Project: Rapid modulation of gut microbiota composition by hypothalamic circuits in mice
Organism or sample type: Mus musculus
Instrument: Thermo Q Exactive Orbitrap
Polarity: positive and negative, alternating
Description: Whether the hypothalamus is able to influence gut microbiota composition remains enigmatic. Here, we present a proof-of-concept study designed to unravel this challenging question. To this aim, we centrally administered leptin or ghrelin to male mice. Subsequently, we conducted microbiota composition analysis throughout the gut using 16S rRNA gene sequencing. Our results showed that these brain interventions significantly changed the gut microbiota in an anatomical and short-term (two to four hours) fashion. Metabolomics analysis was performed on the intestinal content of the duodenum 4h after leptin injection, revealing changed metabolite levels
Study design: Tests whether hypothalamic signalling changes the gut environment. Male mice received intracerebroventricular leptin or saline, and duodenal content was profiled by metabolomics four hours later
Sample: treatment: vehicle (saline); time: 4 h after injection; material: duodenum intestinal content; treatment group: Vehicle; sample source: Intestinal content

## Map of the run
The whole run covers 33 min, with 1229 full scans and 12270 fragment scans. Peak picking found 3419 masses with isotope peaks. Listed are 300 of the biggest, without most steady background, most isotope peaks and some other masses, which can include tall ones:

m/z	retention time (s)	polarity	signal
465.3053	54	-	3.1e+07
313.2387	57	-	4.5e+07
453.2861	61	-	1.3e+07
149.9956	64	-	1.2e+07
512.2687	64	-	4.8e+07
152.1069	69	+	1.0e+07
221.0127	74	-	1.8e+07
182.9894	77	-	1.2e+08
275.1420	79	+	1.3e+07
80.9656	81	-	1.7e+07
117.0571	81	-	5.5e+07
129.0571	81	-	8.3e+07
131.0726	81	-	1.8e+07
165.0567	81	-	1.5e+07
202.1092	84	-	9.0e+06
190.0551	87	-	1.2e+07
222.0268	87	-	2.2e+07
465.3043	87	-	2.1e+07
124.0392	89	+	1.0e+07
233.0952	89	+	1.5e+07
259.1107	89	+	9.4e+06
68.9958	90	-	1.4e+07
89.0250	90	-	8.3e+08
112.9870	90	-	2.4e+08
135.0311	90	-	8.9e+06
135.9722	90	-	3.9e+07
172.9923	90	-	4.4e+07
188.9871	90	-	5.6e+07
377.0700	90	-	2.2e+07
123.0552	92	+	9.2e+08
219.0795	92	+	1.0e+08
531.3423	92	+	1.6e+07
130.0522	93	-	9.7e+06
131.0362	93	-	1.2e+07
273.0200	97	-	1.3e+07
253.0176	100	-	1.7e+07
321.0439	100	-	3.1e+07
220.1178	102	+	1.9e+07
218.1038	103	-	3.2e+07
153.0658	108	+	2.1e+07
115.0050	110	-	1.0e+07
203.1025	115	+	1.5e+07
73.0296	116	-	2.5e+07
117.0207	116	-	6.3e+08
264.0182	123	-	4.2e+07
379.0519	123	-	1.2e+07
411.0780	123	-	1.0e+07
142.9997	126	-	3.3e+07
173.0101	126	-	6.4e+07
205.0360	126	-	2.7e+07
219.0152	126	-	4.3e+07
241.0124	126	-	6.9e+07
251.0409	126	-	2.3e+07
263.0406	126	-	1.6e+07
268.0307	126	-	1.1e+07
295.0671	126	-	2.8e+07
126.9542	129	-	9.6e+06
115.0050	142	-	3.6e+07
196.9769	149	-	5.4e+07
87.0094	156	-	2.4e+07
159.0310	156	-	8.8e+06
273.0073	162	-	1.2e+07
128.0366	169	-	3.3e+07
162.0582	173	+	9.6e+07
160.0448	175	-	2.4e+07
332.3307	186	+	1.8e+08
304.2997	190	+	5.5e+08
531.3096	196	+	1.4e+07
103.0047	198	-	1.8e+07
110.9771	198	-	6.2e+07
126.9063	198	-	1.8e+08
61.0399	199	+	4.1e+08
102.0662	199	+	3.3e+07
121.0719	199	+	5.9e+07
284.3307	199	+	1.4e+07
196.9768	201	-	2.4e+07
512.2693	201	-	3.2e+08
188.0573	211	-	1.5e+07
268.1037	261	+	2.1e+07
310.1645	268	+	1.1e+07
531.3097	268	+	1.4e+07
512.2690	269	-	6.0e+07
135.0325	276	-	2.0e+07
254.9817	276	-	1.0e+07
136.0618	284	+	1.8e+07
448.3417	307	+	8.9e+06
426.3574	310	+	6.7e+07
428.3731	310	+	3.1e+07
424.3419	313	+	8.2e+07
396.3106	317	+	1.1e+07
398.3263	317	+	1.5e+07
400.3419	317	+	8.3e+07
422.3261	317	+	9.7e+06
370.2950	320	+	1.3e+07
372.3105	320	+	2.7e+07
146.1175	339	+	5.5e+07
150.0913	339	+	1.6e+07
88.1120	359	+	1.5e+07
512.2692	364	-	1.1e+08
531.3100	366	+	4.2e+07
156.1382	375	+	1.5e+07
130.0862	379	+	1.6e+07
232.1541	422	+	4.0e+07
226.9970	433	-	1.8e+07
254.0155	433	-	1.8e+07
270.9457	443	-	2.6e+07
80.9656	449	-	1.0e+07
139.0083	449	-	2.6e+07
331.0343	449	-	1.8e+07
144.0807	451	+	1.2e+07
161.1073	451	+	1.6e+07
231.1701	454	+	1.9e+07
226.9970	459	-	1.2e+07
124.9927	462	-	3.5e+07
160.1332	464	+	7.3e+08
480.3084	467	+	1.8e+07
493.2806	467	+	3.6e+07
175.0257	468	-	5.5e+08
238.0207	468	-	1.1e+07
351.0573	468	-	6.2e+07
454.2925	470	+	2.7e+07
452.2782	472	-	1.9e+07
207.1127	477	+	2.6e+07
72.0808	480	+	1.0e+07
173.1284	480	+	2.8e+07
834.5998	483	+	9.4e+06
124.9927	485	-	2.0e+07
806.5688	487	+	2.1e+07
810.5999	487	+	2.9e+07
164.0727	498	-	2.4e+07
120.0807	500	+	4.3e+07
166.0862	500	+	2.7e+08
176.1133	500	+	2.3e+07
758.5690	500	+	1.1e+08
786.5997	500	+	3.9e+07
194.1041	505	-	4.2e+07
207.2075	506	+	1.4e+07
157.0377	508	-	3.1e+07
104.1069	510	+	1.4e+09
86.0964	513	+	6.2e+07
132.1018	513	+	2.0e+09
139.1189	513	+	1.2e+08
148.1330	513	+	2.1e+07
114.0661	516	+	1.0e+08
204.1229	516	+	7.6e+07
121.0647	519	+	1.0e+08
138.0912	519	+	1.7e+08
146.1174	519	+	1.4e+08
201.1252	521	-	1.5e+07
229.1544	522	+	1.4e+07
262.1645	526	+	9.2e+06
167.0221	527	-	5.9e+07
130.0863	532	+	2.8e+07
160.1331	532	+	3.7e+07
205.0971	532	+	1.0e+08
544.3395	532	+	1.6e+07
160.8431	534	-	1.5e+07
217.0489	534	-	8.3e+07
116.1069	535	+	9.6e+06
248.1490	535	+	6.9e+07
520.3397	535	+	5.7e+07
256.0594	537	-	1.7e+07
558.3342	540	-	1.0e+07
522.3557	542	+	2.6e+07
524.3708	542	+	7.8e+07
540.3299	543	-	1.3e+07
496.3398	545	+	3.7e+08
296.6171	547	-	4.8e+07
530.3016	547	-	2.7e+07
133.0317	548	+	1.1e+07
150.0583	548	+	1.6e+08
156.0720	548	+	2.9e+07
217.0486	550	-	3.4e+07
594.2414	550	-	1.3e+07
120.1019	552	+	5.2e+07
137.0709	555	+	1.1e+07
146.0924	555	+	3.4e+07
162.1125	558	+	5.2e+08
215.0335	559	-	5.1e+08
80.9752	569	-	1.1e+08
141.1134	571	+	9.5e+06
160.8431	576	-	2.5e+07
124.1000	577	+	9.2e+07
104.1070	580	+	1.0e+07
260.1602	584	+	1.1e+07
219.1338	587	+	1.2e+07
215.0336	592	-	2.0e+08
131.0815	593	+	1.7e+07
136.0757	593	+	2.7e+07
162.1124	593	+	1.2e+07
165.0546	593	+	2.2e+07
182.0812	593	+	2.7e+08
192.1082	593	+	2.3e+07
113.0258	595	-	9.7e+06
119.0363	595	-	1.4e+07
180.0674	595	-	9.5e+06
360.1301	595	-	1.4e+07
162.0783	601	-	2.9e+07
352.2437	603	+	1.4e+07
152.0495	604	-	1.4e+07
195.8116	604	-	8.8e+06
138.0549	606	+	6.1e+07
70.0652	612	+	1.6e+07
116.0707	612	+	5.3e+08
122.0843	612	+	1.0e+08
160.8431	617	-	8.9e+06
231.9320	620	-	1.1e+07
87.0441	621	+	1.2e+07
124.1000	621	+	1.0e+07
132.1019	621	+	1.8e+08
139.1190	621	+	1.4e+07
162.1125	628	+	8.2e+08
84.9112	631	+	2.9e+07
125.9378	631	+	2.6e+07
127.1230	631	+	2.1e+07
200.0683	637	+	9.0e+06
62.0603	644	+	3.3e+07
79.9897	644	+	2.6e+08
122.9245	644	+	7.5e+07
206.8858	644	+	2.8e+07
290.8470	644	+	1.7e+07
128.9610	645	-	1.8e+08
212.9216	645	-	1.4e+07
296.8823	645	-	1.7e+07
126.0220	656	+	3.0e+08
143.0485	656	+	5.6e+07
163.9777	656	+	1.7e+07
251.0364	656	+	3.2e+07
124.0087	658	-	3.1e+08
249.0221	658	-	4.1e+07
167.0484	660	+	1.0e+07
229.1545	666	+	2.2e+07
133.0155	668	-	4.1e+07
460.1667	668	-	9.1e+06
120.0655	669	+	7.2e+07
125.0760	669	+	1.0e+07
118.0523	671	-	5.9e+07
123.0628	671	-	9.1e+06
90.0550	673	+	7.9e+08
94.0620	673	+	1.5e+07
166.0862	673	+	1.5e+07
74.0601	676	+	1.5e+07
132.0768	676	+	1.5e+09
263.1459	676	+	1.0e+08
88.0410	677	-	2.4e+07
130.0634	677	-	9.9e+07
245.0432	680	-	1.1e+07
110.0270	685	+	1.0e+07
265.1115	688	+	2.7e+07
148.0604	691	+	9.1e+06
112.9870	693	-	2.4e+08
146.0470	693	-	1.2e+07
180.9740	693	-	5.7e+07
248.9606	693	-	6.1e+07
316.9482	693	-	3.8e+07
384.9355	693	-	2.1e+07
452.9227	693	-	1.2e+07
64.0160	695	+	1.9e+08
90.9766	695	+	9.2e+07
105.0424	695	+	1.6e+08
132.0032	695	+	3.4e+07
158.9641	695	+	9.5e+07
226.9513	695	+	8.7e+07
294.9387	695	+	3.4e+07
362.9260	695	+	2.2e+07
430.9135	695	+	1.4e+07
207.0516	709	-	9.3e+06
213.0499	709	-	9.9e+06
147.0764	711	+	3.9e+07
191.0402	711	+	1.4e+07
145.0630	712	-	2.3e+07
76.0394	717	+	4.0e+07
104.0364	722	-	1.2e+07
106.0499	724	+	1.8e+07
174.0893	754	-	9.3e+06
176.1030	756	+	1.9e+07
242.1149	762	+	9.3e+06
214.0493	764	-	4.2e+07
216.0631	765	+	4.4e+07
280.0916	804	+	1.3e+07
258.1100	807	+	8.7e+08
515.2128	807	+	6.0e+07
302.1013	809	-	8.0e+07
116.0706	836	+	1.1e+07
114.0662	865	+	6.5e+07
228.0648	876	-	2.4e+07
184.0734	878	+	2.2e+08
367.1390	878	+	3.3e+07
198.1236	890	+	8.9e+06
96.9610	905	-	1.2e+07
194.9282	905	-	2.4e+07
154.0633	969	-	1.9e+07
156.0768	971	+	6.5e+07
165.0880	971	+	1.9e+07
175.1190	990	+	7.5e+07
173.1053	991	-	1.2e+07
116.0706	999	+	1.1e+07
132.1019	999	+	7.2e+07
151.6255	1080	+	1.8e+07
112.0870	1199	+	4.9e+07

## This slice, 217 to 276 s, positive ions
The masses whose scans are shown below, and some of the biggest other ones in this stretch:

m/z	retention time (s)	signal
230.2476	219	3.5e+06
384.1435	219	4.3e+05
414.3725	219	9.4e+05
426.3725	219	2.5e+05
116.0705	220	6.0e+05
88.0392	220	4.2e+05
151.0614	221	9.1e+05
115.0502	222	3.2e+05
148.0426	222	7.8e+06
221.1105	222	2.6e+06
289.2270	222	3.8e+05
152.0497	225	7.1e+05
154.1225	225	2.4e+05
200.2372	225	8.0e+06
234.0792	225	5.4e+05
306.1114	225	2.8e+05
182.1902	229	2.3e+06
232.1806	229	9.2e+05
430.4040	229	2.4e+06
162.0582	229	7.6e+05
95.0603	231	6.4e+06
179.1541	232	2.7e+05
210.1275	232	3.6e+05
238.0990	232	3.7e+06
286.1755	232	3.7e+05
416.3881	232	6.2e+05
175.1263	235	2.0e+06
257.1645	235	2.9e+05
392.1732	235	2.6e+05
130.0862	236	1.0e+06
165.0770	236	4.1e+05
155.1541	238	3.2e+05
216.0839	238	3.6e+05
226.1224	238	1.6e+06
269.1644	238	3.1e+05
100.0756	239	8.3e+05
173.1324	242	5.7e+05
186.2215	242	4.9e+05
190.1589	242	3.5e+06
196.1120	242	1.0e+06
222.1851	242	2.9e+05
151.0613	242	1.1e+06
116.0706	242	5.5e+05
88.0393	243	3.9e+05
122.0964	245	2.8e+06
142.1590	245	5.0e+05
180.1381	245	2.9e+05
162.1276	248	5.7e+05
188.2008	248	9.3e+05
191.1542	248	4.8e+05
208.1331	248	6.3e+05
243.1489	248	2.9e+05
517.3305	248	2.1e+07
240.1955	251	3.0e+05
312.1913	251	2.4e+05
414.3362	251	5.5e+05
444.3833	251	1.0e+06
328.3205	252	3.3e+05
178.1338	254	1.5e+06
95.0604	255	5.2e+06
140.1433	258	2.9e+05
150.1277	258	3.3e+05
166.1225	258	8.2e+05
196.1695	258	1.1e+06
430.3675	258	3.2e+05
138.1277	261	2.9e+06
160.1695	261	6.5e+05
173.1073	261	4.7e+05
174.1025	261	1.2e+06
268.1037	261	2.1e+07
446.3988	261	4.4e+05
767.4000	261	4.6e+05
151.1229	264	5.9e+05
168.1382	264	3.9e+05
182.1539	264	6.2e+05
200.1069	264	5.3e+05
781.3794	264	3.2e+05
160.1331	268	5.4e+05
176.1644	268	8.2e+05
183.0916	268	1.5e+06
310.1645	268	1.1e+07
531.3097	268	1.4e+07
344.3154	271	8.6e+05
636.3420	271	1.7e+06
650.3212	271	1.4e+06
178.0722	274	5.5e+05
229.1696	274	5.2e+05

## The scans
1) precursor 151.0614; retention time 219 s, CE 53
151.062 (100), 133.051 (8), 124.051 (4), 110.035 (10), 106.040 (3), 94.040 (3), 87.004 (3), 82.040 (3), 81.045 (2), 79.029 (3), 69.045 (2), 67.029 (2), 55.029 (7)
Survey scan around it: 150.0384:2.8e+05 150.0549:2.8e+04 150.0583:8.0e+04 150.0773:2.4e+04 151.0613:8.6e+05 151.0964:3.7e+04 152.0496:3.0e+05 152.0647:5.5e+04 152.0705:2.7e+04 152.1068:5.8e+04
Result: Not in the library, but it fragments like Hypoxanthine (O=c1[nH]cnc2[nH]cnc12) offset by +14.0157 = +CH2. So [M+H]+ of C6H6N4O. Probably one more CH2 (methylated form or homolog); the site is not known. The link is tentative.
Peak assignments:
  55.029 C2H3N2+
  67.029 C3H3N2+
  69.045 C3H5N2+
  79.029 C4H3N2+
  81.045 C4H5N2+
  82.040 C3H4N3+
  94.040 C4H4N3+
  106.040 C5H4N3+
  110.035 C4H4N3O+
  124.051 C5H6N3O+
  133.051 C6H5N4+
  151.062 C6H7N4O+ precursor

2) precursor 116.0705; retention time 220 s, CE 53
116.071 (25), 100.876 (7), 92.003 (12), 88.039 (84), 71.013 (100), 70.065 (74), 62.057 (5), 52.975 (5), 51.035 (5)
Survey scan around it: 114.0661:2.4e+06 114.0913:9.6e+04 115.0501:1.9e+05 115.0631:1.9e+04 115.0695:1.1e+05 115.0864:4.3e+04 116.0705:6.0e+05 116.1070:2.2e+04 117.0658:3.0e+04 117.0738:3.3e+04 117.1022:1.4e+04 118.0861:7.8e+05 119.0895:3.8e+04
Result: Likely formula C5H9NO2 ([M+H]+, ion C5H10NO2+). Estimated probability 0.96.
Peak assignments:
  70.065 C4H8N+
  71.013 C3H3O2+
  88.039 C3H6NO2+
  116.071 C5H10NO2+ precursor

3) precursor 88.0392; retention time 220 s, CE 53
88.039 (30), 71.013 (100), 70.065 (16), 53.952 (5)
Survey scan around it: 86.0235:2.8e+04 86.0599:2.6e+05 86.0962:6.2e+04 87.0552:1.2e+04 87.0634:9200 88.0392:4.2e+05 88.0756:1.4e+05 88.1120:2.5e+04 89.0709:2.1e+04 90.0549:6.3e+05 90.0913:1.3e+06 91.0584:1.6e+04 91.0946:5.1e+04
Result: The ion is C3H6NO2+. Estimated probability 1.00.
Peak assignments:
  71.013 C3H3O2+
  88.039 C3H6NO2+ precursor

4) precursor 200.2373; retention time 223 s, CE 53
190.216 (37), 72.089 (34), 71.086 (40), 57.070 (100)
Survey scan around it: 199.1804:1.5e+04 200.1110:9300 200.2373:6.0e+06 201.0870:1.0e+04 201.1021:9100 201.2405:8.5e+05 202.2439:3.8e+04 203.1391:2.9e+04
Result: The ion is C13H30N+. Estimated probability 1.00.
Peak assignments:
  57.070 C4H9+
  71.086 C5H11+

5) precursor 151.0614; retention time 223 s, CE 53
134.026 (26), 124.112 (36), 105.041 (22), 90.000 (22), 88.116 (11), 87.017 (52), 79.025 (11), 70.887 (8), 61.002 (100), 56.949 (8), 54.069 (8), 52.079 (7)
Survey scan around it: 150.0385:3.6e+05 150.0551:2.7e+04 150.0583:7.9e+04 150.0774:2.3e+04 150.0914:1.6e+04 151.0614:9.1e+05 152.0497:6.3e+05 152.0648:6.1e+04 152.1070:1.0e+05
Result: The ion is C6H7N4O+. This scan alone may not settle the call. Some main peaks are unassigned, so the spectrum may be mixed.

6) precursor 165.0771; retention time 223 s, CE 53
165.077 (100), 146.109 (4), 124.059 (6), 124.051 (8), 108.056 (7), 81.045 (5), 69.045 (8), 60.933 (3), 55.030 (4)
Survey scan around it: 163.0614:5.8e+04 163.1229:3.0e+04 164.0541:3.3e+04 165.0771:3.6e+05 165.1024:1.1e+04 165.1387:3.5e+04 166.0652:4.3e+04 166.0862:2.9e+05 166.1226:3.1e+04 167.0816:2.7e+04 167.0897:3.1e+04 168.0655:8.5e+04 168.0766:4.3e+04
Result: The ion is C7H9N4O+. Estimated probability 1.00.
Peak assignments:
  55.030 C2H3N2+
  69.045 C3H5N2+
  81.045 C4H5N2+
  108.056 C5H6N3+
  124.051 C5H6N3O+
  165.077 C7H9N4O+ precursor

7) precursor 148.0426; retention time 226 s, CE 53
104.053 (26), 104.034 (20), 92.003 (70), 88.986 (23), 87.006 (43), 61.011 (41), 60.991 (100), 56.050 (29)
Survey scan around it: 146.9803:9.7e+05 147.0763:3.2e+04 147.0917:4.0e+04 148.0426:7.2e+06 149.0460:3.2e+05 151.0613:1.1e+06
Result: Tentative composition C5H10NO2S+. This scan alone may not settle the call. Some main peaks are unassigned, so the spectrum may be mixed.

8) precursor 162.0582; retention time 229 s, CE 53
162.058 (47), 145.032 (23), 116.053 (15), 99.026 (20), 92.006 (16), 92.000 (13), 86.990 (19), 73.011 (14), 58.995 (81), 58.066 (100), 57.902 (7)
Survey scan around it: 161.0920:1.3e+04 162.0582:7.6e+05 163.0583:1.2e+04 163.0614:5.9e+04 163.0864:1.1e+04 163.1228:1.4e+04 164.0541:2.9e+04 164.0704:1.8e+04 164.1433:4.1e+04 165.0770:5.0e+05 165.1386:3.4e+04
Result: Likely formula C6H11NO2S ([M+H]+, ion C6H12NO2S+). Estimated probability 0.98.
Chance of each structure for C6H11NO2S [M+H]+:
  CC1(C)NC(C(=O)O)CS1, p=0.29
  2-ethyl-1,3-thiazolidine-4-carboxylic acid, CCC1NC(C(=O)O)CS1, p=0.24
  6-methylthiomorpholine-3-carboxylic acid, CC1CNC(C(=O)O)CS1, p=0.04
  none of these, p=0.43
Peak assignments:
  58.066 C3H8N+
  58.995 C2H3S+
  73.011 C3H5S+
  86.990 C3H3OS+
  99.026 C5H7S+
  116.053 C5H10NS+
  145.032 C6H9O2S+
  162.058 C6H12NO2S+ precursor

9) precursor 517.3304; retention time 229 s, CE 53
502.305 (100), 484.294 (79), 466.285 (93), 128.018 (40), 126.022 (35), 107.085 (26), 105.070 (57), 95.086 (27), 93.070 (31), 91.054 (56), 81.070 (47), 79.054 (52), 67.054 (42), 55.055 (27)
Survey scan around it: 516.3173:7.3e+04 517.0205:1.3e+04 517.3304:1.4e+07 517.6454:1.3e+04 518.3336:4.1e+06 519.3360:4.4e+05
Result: Tentative composition C26H49N2O6S+. Estimated probability 0.88.
Peak assignments:
  55.055 C4H7+
  67.054 C5H7+
  79.054 C6H7+
  81.070 C6H9+
  91.054 C7H7+
  93.070 C7H9+
  95.086 C7H11+
  105.070 C8H9+
  107.085 C8H11+
  126.022 C2H8NO3S+

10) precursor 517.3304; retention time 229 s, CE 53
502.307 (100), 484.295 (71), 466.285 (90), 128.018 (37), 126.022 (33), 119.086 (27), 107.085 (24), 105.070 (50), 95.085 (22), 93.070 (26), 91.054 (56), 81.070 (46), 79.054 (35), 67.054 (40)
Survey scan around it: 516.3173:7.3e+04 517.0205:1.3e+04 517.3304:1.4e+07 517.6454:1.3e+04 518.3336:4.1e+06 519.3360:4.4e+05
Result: Likely formula C26H45NO6S ([M+NH4]+, ion C26H49N2O6S+). Estimated probability 0.74.
Chance of each structure for C26H45NO6S [M+NH4]+:
  Taurodeoxycholic acid, CC(CCC(=O)NCCS(=O)(=O)O)C1CCC2C3CCC4CC(O)CCC4(C)C3CC(O)C12C, p=0.11
  none of these, p=0.89
Peak assignments:
  67.054 C5H7+
  79.054 C6H7+
  81.070 C6H9+
  91.054 C7H7+
  93.070 C7H9+
  95.085 C7H11+
  105.070 C8H9+
  107.085 C8H11+
  119.086 C9H11+
  126.022 C2H8NO3S+
  466.285 C25H42N2O4S+•
  502.307 C25H46N2O6S+•

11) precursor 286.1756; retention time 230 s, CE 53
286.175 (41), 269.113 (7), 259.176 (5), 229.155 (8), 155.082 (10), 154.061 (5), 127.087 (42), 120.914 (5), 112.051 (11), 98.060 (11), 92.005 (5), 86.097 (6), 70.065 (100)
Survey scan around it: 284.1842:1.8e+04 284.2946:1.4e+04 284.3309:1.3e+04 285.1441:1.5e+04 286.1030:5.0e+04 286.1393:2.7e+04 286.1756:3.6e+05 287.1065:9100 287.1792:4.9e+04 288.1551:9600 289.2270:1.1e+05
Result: Likely formula C13H23N3O4 ([M+H]+, ion C13H24N3O4+). Estimated probability 0.95.
Chance of each structure for C13H23N3O4 [M+H]+:
  Gly-Pro-Ile, CCC(C)C(NC(=O)C1CCCN1C(=O)CN)C(=O)O, p=0.08
  Gly-Pro-Leu, CC(C)CC(NC(=O)C1CCCN1C(=O)CN)C(=O)O, p=0.08
  none of these, p=0.84
Peak assignments:
  70.065 C4H8N+
  86.097 C5H12N+
  98.060 C5H8NO+
  112.051 C4H6N3O+
  127.087 C6H11N2O+
  154.061 C6H8N3O2+
  155.082 C7H11N2O2+
  229.155 C11H21N2O3+
  286.175 C13H24N3O4+ precursor

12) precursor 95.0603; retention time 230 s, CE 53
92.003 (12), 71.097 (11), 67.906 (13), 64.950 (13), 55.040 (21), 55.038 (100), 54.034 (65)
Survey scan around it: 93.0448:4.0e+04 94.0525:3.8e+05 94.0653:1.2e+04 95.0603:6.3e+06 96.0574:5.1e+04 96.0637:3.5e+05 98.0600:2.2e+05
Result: The ion is C5H7N2+. This scan alone may not settle the call. Some main peaks are unassigned, so the spectrum may be mixed.

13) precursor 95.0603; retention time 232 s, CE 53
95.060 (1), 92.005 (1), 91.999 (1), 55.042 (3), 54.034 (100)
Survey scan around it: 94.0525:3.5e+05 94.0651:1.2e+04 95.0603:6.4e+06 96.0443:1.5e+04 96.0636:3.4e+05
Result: The ion is C5H7N2+. May be an in-source fragment. Estimated probability 0.98.
Peak assignments:
  54.034 C3H4N+
  95.060 C5H7N2+ precursor

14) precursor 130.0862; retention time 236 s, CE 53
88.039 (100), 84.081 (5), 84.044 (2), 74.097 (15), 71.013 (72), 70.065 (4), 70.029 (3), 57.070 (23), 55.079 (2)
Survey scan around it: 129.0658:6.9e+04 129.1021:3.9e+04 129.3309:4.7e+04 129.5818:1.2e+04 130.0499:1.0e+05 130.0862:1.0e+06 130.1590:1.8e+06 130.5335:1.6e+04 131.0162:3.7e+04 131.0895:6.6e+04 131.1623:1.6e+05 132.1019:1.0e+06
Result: Likely formula C6H11NO2 ([M+H]+, ion C6H12NO2+). Estimated probability 0.95.
Chance of each structure for C6H11NO2 [M+H]+:
  CC(C)NC(=O)C=CO (in silico), p=0.09
  3-propoxyprop-2-enamide, CCCOC=CC(N)=O, p=0.03
  3-hydroxy-N-propylprop-2-enamide, CCCNC(=O)C=CO, p=0.03
  none of these, p=0.85
Peak assignments:
  57.070 C4H9+
  70.065 C4H8N+
  71.013 C3H3O2+
  74.097 C4H12N+
  84.081 C5H10N+
  88.039 C3H6NO2+

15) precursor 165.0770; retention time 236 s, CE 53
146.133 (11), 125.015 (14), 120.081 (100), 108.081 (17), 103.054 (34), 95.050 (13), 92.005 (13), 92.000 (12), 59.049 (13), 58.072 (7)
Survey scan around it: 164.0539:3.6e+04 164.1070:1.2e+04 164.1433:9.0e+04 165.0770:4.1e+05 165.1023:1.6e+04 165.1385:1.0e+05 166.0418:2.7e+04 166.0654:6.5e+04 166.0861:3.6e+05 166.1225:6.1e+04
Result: The ion is C7H9N4O+. This scan alone may not settle the call. Some main peaks are unassigned, so the spectrum may be mixed.

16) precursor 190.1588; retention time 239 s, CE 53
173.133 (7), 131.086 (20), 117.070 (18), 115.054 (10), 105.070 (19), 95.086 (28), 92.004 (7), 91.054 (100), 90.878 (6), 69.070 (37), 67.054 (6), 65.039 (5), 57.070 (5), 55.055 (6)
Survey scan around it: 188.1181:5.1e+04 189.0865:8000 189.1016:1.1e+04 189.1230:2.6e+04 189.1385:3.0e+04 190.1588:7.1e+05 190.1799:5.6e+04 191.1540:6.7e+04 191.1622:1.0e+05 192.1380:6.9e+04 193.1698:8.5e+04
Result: The ion is C13H20N+. Estimated probability 1.00.
Peak assignments:
  55.055 C4H7+
  57.070 C4H9+
  65.039 C5H5+
  67.054 C5H7+
  69.070 C5H9+
  91.054 C7H7+
  95.086 C7H11+
  105.070 C8H9+
  117.070 C9H9+
  131.086 C10H11+
  173.133 C13H17+

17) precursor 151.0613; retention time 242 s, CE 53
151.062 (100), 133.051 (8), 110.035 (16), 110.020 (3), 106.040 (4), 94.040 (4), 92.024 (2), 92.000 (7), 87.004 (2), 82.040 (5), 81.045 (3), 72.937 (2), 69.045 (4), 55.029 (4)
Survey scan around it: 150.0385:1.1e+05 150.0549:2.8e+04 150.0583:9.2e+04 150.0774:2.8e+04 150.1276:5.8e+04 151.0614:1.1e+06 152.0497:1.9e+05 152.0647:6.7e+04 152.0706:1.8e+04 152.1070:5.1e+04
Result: The ion is C6H7N4O+. Estimated probability 1.00. Likely class: Imidazopyrimidines.
Peak assignments:
  55.029 C2H3N2+
  69.045 C3H5N2+
  81.045 C4H5N2+
  82.040 C3H4N3+
  92.000 C4N2O+•
  92.024 C4H2N3+
  94.040 C4H4N3+
  106.040 C5H4N3+
  110.035 C4H4N3O+
  133.051 C6H5N4+
  151.062 C6H7N4O+ precursor

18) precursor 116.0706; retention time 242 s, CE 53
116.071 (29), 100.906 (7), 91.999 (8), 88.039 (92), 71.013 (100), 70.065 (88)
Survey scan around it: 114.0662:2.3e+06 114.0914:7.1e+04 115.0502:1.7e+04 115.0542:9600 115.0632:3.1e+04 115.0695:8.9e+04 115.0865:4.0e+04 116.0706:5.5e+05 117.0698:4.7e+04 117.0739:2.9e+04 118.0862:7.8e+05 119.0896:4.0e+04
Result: Likely formula C5H9NO2 ([M+H]+, ion C5H10NO2+). Estimated probability 0.97.
Peak assignments:
  70.065 C4H8N+
  71.013 C3H3O2+
  88.039 C3H6NO2+
  116.071 C5H10NO2+ precursor

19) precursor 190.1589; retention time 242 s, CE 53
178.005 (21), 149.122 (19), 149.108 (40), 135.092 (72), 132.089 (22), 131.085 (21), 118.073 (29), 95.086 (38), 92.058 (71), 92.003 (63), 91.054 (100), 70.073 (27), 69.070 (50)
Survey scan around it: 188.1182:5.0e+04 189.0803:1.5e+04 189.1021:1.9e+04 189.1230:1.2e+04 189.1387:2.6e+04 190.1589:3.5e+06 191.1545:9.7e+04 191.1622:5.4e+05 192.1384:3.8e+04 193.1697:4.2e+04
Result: The ion is C13H20N+. This scan alone may not settle the call. Some main peaks are unassigned, so the spectrum may be mixed.

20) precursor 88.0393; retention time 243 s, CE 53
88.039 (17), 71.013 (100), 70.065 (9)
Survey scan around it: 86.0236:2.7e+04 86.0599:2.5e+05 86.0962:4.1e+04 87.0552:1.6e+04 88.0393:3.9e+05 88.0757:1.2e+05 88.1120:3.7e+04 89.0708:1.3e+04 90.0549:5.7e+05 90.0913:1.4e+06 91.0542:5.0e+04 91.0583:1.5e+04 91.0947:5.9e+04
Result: The ion is C3H6NO2+. Estimated probability 1.00.
Peak assignments:
  71.013 C3H3O2+
  88.039 C3H6NO2+ precursor

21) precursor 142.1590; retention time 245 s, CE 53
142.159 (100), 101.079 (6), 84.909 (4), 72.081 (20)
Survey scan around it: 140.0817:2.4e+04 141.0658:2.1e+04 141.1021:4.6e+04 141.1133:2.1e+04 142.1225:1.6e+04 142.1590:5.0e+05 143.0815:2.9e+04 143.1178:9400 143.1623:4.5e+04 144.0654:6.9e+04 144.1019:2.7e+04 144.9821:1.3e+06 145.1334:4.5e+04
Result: The ion is C9H20N+. Estimated probability 0.99.
Peak assignments:
  72.081 C4H10N+
  142.159 C9H20N+ precursor

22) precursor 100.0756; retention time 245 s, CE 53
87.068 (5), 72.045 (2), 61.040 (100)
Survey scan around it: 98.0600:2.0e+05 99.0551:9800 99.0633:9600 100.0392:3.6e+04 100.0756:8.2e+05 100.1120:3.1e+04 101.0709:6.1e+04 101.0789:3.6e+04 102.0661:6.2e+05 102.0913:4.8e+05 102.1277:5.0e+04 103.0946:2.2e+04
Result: The ion is C5H10NO+. Some main peaks are unassigned, so the spectrum may be mixed.

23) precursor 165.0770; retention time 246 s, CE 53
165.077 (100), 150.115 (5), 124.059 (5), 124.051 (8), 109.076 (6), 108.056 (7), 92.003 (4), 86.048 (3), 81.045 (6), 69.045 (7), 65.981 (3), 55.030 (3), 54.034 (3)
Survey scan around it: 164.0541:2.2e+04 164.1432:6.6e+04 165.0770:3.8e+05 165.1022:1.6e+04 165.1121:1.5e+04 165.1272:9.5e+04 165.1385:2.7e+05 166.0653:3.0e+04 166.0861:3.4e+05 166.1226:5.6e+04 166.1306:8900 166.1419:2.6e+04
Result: The ion is C7H9N4O+. Estimated probability 1.00.
Peak assignments:
  54.034 C3H4N+
  55.030 C2H3N2+
  69.045 C3H5N2+
  81.045 C4H5N2+
  108.056 C5H6N3+
  109.076 C6H9N2+
  124.051 C5H6N3O+
  165.077 C7H9N4O+ precursor

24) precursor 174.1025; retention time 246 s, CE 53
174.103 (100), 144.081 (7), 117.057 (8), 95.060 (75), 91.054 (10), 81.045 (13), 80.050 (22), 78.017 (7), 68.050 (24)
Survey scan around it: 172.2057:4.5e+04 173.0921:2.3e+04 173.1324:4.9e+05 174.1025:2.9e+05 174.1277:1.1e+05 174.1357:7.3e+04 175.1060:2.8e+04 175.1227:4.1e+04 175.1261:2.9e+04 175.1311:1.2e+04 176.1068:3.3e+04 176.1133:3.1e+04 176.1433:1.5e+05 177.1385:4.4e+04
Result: The ion is C10H12N3+. Estimated probability 0.98.
Peak assignments:
  68.050 C4H6N+
  80.050 C5H6N+
  81.045 C4H5N2+
  91.054 C7H7+
  95.060 C5H7N2+
  117.057 C8H7N+•
  174.103 C10H12N3+ precursor

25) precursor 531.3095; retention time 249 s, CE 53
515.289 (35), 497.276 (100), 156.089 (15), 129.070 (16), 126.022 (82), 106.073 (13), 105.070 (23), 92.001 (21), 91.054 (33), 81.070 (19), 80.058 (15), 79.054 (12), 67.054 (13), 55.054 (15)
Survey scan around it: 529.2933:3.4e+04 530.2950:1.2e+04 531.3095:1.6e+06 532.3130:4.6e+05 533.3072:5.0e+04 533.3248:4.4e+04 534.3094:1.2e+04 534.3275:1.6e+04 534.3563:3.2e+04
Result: Tentative composition C26H47N2O7S+. This ion alone may not settle the call. Estimated probability 0.60.
Peak assignments:
  55.054 C4H7+
  67.054 C5H7+
  79.054 C6H7+
  81.070 C6H9+
  91.054 C7H7+
  92.001 C4N2O+•
  105.070 C8H9+
  126.022 C2H8NO3S+
  129.070 C10H9+

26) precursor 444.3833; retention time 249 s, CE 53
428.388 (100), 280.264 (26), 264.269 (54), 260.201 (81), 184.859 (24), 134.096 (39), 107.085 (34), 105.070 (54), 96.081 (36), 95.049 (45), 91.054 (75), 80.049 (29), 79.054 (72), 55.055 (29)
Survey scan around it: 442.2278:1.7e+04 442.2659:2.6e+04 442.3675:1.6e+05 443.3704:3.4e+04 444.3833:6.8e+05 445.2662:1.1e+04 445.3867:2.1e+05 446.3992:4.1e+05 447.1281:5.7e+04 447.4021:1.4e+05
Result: Tentative composition C29H50NO2+. This scan alone may not settle the call. Estimated probability 0.86.
Peak assignments:
  55.055 C4H7+
  79.054 C6H7+
  80.049 C5H6N+
  91.054 C7H7+
  95.049 C6H7O+
  96.081 C6H10N+
  105.070 C8H9+
  107.085 C8H11+
  134.096 C9H12N+
  260.201 C17H26NO+
  264.269 C18H34N+
  280.264 C18H34NO+

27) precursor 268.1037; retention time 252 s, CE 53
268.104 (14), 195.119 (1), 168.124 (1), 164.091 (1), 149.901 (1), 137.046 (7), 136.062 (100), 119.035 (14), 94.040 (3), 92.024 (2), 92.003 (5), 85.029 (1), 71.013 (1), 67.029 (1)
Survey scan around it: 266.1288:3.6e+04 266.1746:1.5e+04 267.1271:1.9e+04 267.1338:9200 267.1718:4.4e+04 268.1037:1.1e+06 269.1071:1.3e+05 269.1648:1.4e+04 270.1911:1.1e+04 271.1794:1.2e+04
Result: [M+H]+ of C10H13N5O4, probably Adenosine, Nc1ncnc2c1ncn2C1OC(CO)C(O)C1O. Estimated probability 0.84. Likely class: Purine nucleosides.
Chance of each structure for C10H13N5O4 [M+H]+:
  Adenosine, Nc1ncnc2c1ncn2C1OC(CO)C(O)C1O, p=0.84
  none of these, p=0.16
Peak assignments:
  119.035 C5H3N4+
  136.062 C5H6N5+ protonated adenine
  137.046 C5H5N4O+
  268.104 C10H14N5O4+ precursor

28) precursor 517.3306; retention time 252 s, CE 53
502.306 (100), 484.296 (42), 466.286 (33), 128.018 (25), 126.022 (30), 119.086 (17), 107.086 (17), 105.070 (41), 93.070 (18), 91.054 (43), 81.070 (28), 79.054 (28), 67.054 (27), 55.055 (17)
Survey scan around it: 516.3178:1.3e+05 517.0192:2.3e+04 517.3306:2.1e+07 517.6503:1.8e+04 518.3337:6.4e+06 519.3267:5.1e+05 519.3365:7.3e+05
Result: Likely formula C26H45NO6S ([M+NH4]+, ion C26H49N2O6S+). Estimated probability 0.74.
Chance of each structure for C26H45NO6S [M+NH4]+:
  Taurodeoxycholic acid, CC(CCC(=O)NCCS(=O)(=O)O)C1CCC2C3CCC4CC(O)CCC4(C)C3CC(O)C12C, p=0.11
  none of these, p=0.89
Peak assignments:
  55.055 C4H7+
  67.054 C5H7+
  79.054 C6H7+
  81.070 C6H9+
  91.054 C7H7+
  93.070 C7H9+
  105.070 C8H9+
  107.086 C8H11+
  119.086 C9H11+
  126.022 C2H8NO3S+
  466.286 C25H42N2O4S+•
  484.296 C25H44N2O5S+•
  502.306 C25H46N2O6S+•

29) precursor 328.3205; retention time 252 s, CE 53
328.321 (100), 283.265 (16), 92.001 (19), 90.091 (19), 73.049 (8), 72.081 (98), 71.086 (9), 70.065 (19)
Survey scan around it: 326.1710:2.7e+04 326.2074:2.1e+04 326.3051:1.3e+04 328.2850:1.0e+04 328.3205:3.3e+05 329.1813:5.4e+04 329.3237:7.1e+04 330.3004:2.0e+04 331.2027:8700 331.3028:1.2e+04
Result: Likely formula C20H41NO2 ([M+H]+, ion C20H42NO2+). Estimated probability 0.96.
Chance of each structure for C20H41NO2 [M+H]+:
  2-(dimethylamino)ethyl hexadecanoate, CCCCCCCCCCCCCCCC(=O)OCCN(C)C, p=0.16
  1-(dimethylamino)ethyl hexadecanoate, CCCCCCCCCCCCCCCC(=O)OC(C)N(C)C, p=0.09
  none of these, p=0.75
Peak assignments:
  70.065 C4H8N+
  71.086 C5H11+
  72.081 C4H10N+
  90.091 C4H12NO+
  328.321 C20H42NO2+ precursor

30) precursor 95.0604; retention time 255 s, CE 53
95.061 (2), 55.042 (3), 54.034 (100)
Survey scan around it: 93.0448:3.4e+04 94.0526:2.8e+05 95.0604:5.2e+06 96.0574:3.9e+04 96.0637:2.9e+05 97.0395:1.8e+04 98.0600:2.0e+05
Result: The ion is C5H7N2+. Estimated probability 1.00.
Peak assignments:
  54.034 C3H4N+
  95.061 C5H7N2+ precursor

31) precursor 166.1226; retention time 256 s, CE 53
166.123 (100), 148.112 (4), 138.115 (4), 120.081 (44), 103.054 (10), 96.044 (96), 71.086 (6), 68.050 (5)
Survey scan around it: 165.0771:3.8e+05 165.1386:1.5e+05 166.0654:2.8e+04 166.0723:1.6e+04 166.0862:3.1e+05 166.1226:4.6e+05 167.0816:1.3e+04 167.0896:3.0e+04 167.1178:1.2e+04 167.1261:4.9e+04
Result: The ion is C10H16NO+. Estimated probability 0.99.
Peak assignments:
  68.050 C4H6N+
  71.086 C5H11+
  96.044 C5H6NO+
  103.054 C8H7+
  120.081 C8H10N+
  148.112 C10H14N+
  166.123 C10H16NO+ precursor

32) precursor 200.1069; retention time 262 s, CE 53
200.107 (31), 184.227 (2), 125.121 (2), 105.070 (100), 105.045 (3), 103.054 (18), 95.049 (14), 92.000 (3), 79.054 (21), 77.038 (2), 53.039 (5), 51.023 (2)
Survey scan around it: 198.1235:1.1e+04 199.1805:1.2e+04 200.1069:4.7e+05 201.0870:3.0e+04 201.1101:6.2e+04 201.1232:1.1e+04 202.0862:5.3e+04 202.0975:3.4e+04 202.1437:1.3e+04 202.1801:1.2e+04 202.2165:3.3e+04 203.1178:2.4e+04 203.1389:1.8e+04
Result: The ion is C13H14NO+. Estimated probability 0.99.
Peak assignments:
  53.039 C4H5+
  79.054 C6H7+
  95.049 C6H7O+
  103.054 C8H7+
  105.070 C8H9+
  200.107 C13H14NO+ precursor

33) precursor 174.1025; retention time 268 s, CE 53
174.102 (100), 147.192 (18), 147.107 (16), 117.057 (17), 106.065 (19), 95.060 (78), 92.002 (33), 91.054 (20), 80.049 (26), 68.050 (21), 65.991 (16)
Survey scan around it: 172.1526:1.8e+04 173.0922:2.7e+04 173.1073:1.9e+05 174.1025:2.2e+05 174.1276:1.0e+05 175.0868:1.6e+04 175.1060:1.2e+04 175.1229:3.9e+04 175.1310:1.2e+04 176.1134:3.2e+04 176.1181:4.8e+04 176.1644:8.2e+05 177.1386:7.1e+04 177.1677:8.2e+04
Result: Tentative composition C10H12N3+. Estimated probability 0.68.
Peak assignments:
  68.050 C4H6N+
  80.049 C5H6N+
  91.054 C7H7+
  95.060 C5H7N2+
  106.065 C7H8N+
  117.057 C8H7N+•
  174.102 C10H12N3+ precursor

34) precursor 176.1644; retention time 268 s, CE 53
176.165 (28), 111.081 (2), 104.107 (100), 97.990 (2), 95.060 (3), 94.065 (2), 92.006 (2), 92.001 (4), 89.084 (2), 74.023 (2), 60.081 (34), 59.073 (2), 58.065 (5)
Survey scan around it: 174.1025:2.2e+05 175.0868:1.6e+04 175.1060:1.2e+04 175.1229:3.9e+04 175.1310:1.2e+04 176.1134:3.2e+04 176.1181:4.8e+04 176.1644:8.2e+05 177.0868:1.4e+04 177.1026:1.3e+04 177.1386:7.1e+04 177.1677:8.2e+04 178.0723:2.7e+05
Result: The ion is C9H22NO2+. Estimated probability 1.00.
Chance of each structure for C9H22NO2 [M]+:
  2-(1-hydroxybutoxy)ethyl-trimethylazanium, CCCC(O)OCC[N+](C)(C)C, p=0.18
  CC(C)(CO)OCC[N+](C)(C)C (in silico), p=0.05
  none of these, p=0.77
Peak assignments:
  58.065 C3H8N+
  60.081 C3H10N+
  104.107 C5H14NO+
  176.165 C9H22NO2+ precursor

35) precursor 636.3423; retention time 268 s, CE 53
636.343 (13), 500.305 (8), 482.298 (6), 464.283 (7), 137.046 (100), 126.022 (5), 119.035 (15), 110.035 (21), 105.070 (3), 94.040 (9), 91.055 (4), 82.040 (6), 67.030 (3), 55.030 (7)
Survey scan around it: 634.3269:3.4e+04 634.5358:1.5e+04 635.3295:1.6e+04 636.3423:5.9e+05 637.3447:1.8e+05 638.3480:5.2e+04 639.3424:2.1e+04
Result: Level 4: C32H42FN9O4 | [M+H]+.
Peak assignments:
  55.030 C2H3N2+
  82.040 C3H4N3+
  94.040 C4H4N3+
  110.035 C4H4N3O+
  119.035 C5H3N4+
  137.046 C5H5N4O+
  464.283 C27H35FN5O+
  482.298 C24H36N9O2+
  636.343 C32H43FN9O4+ precursor

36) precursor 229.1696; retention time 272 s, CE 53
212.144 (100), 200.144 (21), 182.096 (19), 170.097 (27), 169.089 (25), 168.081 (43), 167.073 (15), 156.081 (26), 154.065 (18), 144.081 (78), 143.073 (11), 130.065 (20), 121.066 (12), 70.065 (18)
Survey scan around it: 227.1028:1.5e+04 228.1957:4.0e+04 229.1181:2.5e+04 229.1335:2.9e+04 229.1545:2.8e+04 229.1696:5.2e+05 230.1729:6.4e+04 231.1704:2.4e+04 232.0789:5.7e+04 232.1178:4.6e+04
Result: Likely formula C15H20N2 ([M+H]+, ion C15H21N2+). Estimated probability 0.95.
Peak assignments:
  70.065 C4H8N+
  130.065 C9H8N+
  143.073 C10H9N+•
  144.081 C10H10N+
  156.081 C11H10N+
  169.089 C12H11N+•
  170.097 C12H12N+
  200.144 C14H18N+
  212.144 C15H18N+

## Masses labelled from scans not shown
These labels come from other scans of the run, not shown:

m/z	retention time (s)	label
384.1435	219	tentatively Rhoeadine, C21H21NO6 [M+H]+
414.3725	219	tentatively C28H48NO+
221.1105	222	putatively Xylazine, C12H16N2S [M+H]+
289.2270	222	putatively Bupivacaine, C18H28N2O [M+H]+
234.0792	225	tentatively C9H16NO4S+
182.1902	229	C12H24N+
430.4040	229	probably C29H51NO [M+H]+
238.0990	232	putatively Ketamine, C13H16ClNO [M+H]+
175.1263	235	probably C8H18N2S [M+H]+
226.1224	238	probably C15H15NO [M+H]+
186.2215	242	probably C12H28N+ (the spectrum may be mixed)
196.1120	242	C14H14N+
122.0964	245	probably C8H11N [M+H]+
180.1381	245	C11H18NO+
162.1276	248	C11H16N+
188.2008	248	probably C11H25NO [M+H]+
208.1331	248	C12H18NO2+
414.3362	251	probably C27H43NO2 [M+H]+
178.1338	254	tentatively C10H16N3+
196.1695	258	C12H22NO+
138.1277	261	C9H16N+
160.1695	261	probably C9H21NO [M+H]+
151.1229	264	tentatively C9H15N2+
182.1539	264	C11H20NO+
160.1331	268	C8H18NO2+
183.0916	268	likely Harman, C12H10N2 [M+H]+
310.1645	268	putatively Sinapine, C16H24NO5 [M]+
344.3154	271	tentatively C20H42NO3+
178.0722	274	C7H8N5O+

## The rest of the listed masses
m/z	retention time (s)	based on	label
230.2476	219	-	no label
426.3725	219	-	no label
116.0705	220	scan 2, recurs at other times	probably C5H9NO2 [M+H]+ (perhaps background, or a peak's tail)
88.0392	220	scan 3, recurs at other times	C3H6NO2+ (perhaps background, or a peak's tail)
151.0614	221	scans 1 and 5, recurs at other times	probably C6H6N4O [M+H]+ (perhaps background, or a peak's tail)
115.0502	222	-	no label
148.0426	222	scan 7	tentatively C5H10NO2S+ (the spectrum may be mixed)
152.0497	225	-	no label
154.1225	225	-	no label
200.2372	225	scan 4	C13H30N+
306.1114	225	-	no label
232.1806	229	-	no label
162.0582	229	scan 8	probably C6H11NO2S [M+H]+
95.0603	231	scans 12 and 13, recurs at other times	probably C5H7N2+ (the spectrum may be mixed) (perhaps background, or a peak's tail)
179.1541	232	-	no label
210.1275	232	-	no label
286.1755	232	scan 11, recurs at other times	probably C13H23N3O4 [M+H]+ (perhaps background, or a peak's tail)
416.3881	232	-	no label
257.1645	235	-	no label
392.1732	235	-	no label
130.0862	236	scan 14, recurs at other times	probably C6H11NO2 [M+H]+ (perhaps background, or a peak's tail)
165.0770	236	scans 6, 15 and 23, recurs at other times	C7H9N4O+ (perhaps background, or a peak's tail)
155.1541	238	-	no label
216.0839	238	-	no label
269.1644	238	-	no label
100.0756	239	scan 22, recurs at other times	probably C5H10NO+ (the spectrum may be mixed) (perhaps background, or a peak's tail)
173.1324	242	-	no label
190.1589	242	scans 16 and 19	C13H20N+
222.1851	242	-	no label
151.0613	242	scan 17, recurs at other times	C6H7N4O+ (perhaps background, or a peak's tail)
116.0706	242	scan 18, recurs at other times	probably C5H9NO2 [M+H]+ (perhaps background, or a peak's tail)
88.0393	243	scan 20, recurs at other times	C3H6NO2+ (perhaps background, or a peak's tail)
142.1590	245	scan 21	C9H20N+
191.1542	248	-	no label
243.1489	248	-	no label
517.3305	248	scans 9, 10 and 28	probably C26H45NO6S [M+NH4]+
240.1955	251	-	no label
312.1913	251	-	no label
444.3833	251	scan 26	tentatively C29H50NO2+
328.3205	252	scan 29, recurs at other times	probably C20H41NO2 [M+H]+ (perhaps background, or a peak's tail)
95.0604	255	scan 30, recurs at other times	C5H7N2+ (perhaps background, or a peak's tail)
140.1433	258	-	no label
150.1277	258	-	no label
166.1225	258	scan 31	C10H16NO+
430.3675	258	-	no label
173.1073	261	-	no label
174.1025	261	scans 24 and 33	C10H12N3+
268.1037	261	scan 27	likely Adenosine, C10H13N5O4 [M+H]+
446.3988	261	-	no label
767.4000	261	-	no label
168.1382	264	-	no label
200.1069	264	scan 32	C13H14NO+
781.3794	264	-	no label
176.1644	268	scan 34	C9H22NO2+
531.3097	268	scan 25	tentatively C26H47N2O7S+
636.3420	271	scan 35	probably C32H42FN9O4 [M+H]+
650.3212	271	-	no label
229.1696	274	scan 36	probably C15H20N2 [M+H]+